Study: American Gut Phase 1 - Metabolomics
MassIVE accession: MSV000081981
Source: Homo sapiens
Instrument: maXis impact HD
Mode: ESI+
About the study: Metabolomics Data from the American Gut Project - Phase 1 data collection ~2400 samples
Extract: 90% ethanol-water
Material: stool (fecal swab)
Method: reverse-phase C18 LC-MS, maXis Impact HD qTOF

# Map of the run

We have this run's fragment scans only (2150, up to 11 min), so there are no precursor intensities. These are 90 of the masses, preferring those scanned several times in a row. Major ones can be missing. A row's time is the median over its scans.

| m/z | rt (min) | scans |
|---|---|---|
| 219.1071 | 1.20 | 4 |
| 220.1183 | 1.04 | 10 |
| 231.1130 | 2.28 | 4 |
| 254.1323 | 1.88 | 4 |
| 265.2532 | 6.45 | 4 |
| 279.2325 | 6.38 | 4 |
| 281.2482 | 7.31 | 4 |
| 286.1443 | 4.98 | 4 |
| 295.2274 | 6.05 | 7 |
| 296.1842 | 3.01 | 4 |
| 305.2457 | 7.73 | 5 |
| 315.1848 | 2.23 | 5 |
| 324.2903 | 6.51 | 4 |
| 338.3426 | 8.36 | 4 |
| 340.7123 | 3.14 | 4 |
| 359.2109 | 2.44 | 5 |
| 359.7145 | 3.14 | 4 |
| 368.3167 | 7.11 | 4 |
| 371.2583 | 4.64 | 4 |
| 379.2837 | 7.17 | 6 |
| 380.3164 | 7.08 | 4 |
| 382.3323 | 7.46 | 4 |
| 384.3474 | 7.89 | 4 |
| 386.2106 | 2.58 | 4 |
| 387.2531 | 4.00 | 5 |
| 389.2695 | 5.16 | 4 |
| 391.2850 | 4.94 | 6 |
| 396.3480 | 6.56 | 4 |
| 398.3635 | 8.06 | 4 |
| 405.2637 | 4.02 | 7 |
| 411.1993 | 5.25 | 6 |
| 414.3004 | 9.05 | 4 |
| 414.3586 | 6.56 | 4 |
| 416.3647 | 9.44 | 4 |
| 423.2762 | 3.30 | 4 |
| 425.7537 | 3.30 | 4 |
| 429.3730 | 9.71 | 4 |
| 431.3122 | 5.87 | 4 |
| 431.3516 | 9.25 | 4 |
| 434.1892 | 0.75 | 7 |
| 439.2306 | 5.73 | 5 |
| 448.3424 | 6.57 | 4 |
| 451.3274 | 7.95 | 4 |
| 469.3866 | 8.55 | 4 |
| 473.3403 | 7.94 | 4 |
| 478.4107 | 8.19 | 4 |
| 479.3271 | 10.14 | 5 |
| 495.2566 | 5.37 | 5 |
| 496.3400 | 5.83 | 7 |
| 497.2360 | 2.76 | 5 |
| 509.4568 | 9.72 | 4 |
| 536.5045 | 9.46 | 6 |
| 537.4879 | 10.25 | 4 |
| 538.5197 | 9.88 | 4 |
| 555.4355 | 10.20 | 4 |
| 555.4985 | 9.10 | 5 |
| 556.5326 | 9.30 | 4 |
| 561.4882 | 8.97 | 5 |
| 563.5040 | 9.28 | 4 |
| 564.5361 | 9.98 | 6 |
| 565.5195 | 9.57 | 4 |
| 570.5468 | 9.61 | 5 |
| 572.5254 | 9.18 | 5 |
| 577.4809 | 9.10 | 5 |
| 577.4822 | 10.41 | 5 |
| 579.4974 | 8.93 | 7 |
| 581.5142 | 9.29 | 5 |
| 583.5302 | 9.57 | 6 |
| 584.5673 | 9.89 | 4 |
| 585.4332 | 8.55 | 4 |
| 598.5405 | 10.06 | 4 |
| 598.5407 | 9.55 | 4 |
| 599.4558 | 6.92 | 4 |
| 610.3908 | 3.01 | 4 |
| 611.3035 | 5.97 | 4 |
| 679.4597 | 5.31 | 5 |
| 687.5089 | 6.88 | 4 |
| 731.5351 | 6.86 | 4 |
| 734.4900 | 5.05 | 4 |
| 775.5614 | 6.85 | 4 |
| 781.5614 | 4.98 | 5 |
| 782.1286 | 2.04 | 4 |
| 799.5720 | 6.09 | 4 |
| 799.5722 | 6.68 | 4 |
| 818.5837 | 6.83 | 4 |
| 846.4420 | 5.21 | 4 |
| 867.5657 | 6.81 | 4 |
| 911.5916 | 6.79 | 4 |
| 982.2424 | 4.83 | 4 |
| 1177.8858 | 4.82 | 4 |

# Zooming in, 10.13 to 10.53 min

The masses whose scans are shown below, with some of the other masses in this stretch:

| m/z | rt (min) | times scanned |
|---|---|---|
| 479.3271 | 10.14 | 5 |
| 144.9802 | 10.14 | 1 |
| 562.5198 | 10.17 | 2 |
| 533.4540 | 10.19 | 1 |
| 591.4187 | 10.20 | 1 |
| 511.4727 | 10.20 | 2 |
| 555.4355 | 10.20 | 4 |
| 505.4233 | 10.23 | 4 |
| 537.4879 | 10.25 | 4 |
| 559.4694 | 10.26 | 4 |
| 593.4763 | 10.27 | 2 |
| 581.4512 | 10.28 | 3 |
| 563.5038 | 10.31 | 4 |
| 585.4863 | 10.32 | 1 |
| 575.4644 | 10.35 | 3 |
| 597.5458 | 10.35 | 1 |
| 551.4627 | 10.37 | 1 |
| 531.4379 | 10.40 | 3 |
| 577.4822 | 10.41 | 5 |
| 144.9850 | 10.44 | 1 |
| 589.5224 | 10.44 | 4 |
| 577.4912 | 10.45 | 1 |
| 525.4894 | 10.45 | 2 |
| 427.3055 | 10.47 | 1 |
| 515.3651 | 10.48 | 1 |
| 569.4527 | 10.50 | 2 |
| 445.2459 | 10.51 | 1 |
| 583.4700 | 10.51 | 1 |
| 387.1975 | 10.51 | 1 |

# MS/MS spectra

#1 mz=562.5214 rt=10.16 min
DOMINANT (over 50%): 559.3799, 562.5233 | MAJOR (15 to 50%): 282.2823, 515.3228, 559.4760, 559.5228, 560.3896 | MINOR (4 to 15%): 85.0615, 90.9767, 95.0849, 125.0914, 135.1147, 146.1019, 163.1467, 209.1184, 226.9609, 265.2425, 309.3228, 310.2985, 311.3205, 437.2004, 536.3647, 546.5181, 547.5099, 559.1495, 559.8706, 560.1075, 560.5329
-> Best ion formula, uncertain: C36H68NO3+. A better scan would help confirm this.

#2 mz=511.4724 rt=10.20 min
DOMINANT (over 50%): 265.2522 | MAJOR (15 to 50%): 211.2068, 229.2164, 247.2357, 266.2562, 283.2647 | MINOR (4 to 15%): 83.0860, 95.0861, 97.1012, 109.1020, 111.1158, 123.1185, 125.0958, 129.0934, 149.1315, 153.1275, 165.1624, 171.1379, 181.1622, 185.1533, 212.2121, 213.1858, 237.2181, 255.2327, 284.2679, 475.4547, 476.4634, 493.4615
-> Composition C32H63O4+; not identified further. Confidence 1.00. Class: Fatty Acyls.
Assigned peaks: 83.0860 = C6H11+; 95.0861 = C7H11+; 97.1012 = C7H13+; 109.1020 = C8H13+; 125.0958 = C8H13O+; 153.1275 = C10H17O+; 171.1379 = C10H19O2+; 185.1533 = C11H21O2+; 211.2068 = C14H27O+; 213.1858 = C13H25O2+; 229.2164 = C14H29O2+; 255.2327 = C16H31O2+; 265.2522 = C18H33O+; 283.2647 = C18H35O2+; 493.4615 = C32H61O3+ (H2O lost)

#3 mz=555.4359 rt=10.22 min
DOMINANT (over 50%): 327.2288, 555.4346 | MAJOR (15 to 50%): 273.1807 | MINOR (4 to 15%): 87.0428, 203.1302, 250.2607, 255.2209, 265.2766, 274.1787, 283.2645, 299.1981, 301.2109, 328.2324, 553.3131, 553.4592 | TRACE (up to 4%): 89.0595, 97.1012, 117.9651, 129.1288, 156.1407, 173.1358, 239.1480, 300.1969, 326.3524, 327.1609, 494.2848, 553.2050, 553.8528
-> By mass alone: 97.1012 C7H13+, 89.0595 C4H9O2+.

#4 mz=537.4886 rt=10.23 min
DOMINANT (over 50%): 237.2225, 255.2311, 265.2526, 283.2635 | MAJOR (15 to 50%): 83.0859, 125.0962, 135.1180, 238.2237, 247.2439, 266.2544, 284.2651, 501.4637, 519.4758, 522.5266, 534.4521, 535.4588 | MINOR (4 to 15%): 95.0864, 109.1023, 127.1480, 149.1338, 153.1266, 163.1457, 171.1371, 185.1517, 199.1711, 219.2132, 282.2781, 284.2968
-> Composition C34H65O4+; not identified further. A better scan would help confirm this.

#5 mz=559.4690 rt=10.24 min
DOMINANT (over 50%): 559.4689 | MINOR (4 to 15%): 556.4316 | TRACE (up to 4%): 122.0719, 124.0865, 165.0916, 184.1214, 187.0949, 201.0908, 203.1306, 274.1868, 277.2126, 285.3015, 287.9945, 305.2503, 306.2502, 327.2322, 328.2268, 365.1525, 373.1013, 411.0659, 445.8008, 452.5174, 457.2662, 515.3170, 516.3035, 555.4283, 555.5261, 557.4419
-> Best ion formula, uncertain: C34H64NaO4+. Another ion of the same compound would help confirm this.

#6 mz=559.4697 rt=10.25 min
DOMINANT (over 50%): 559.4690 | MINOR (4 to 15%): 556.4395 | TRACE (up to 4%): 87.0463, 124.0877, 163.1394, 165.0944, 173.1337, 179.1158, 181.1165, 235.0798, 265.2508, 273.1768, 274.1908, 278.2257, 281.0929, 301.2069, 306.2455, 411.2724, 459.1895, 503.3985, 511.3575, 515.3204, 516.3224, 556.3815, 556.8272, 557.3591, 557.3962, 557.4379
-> Best ion formula, uncertain: C34H64NaO4+. Another ion of the same compound would help confirm this.

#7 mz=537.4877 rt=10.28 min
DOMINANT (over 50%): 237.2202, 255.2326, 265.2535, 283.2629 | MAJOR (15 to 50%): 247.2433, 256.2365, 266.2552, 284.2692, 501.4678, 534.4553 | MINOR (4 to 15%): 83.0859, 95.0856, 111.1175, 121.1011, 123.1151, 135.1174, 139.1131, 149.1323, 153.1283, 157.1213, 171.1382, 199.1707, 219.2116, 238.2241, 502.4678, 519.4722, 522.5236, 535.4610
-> Composition C34H65O4+; not identified further. Confidence 1.00. Class: Fatty Acyls.
Assigned peaks: 83.0859 = C6H11+; 95.0856 = C7H11+; 111.1175 = C8H15+; 121.1011 = C9H13+; 135.1174 = C10H15+; 139.1131 = C9H15O+; 149.1323 = C11H17+; 153.1283 = C10H17O+; 171.1382 = C10H19O2+; 199.1707 = C12H23O2+; 219.2116 = C16H27+; 247.2433 = C18H31+; 255.2326 = C16H31O2+; 265.2535 = C18H33O+; 283.2629 = C18H35O2+; 501.4678 = C34H61O2+ (2 H2O lost)

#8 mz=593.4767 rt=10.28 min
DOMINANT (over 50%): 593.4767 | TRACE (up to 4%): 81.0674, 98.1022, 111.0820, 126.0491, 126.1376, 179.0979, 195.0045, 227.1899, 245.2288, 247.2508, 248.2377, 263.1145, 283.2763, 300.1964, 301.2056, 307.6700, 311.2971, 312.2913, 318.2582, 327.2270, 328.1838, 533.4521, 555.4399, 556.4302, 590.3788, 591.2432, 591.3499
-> Best ion formula, uncertain: C36H65O6+. A better scan would help confirm this.

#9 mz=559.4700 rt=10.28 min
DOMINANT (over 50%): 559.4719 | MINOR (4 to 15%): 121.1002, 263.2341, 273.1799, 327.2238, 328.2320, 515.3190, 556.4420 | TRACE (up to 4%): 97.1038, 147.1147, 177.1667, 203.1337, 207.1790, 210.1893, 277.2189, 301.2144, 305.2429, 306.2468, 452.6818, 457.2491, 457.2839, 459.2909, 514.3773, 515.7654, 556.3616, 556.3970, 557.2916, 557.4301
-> Best ion formula, uncertain: C34H64NaO4+. Another ion of the same compound would help confirm this.

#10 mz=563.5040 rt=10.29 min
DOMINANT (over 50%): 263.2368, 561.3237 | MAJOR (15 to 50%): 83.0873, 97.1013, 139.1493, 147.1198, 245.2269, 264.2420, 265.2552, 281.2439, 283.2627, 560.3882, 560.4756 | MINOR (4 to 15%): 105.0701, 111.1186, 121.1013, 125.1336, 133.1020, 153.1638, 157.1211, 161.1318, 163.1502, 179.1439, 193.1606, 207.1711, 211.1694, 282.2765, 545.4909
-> Composition C36H67O4+; not identified further. A better scan would help confirm this.

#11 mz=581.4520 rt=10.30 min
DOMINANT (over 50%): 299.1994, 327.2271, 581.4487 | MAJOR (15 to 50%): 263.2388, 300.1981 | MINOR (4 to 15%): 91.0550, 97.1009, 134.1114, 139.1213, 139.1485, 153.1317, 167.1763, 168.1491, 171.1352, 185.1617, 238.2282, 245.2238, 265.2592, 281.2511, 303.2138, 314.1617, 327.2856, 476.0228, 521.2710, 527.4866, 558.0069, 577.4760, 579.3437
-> By mass alone: 139.1485 C10H19+, 97.1009 C7H13+, 91.0550 C7H7+.

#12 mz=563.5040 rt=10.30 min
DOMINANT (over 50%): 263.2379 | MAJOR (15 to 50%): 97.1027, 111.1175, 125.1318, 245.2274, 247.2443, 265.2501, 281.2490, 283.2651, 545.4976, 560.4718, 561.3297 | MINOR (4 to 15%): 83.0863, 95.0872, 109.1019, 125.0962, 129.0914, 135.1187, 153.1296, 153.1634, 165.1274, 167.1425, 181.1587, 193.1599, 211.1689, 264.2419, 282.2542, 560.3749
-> Composition C36H67O4+; not identified further. A better scan would help confirm this. Confidence 0.94.
Assigned peaks: 83.0863 = C6H11+; 109.1019 = C8H13+; 111.1175 = C8H15+; 125.0962 = C8H13O+; 129.0914 = C7H13O2+; 153.1634 = C11H21+; 165.1274 = C11H17O+; 167.1425 = C11H19O+; 181.1587 = C12H21O+; 193.1599 = C13H21O+; 211.1689 = C13H23O2+; 245.2274 = C18H29+; 263.2379 = C18H31O+; 281.2490 = C18H33O2+; 283.2651 = C18H35O2+

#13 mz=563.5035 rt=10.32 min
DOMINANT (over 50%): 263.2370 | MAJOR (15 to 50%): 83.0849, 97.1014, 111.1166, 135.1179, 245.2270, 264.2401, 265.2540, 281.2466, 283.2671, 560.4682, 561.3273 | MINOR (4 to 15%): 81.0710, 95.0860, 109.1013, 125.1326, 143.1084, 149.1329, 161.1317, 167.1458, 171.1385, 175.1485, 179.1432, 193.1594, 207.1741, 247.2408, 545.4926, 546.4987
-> Composition C36H67O4+; not identified further. Confidence 0.99. Class: Fatty Acyls.
Assigned peaks: 81.0710 = C6H9+; 83.0849 = C6H11+; 95.0860 = C7H11+; 97.1014 = C7H13+; 109.1013 = C8H13+; 111.1166 = C8H15+; 125.1326 = C9H17+; 135.1179 = C10H15+; 149.1329 = C11H17+; 171.1385 = C10H19O2+; 175.1485 = C13H19+; 179.1432 = C12H19O+; 193.1594 = C13H21O+; 207.1741 = C14H23O+; 245.2270 = C18H29+; 263.2370 = C18H31O+; 265.2540 = C18H33O+; 545.4926 = C36H65O3+ (H2O lost)

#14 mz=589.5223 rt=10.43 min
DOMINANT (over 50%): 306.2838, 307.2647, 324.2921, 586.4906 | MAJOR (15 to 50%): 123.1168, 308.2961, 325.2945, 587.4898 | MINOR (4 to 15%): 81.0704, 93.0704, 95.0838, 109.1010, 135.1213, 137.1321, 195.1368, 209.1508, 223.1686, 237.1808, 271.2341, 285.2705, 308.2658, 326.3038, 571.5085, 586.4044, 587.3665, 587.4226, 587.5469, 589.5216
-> By mass alone: 137.1321 C10H17+, 123.1168 C9H15+, 109.1010 C8H13+, 93.0704 C7H9+, 81.0704 C6H9+.

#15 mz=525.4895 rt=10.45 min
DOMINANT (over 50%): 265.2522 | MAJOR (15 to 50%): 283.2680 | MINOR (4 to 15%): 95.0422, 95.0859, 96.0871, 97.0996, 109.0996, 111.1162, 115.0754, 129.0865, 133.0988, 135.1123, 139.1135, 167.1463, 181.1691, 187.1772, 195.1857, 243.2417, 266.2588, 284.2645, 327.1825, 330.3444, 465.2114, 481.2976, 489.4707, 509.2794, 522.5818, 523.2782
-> Best ion formula, uncertain: C33H65O4+.

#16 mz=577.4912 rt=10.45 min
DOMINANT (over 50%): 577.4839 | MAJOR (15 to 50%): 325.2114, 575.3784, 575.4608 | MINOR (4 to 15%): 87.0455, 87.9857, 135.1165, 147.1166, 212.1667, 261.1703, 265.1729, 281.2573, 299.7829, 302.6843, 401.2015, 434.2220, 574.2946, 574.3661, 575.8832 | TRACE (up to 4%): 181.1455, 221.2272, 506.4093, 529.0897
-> By mass alone: 147.1166 C11H15+, 135.1165 C10H15+.

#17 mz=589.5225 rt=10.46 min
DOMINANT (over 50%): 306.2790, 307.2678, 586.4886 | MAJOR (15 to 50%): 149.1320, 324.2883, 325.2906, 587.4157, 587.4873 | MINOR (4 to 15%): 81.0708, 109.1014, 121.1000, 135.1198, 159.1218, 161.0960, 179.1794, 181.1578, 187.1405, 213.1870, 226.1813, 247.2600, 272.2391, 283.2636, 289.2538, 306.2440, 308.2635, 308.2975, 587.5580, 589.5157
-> By mass alone: 109.1014 C8H13+.

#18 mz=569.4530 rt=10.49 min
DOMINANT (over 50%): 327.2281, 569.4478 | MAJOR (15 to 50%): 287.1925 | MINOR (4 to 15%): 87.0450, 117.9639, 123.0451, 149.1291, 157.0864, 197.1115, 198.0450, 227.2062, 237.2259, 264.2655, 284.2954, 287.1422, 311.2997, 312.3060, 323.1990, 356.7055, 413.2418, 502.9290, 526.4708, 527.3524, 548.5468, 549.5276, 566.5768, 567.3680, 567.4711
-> By mass alone: 157.0864 C8H13O3+, 149.1291 C6H17N2O2+, 87.0450 C4H7O2+.

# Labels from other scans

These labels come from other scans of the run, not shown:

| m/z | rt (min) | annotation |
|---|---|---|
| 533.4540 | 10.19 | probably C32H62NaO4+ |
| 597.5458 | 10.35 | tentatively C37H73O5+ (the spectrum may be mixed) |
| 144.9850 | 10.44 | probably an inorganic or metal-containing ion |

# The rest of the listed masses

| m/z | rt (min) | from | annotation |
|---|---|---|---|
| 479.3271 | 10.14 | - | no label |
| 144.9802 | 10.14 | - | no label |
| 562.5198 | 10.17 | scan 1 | tentatively C36H68NO3+ |
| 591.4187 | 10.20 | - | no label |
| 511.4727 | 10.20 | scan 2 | C32H63O4+ |
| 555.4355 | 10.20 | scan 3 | no label |
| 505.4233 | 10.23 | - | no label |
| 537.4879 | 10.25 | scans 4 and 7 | probably C34H65O4+ |
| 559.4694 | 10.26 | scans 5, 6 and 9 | tentatively C34H64NaO4+ |
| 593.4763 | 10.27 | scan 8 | tentatively C36H65O6+ |
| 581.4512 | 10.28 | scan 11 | no label |
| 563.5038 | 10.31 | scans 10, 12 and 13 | probably C36H67O4+ |
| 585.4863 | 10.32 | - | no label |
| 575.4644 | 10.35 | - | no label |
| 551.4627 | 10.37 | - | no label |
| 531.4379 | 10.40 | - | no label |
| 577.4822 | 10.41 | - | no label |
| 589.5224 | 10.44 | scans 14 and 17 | no label |
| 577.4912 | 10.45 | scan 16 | no label |
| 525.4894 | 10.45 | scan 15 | tentatively C33H65O4+ |
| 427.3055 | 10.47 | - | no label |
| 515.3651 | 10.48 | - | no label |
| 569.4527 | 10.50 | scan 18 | no label |
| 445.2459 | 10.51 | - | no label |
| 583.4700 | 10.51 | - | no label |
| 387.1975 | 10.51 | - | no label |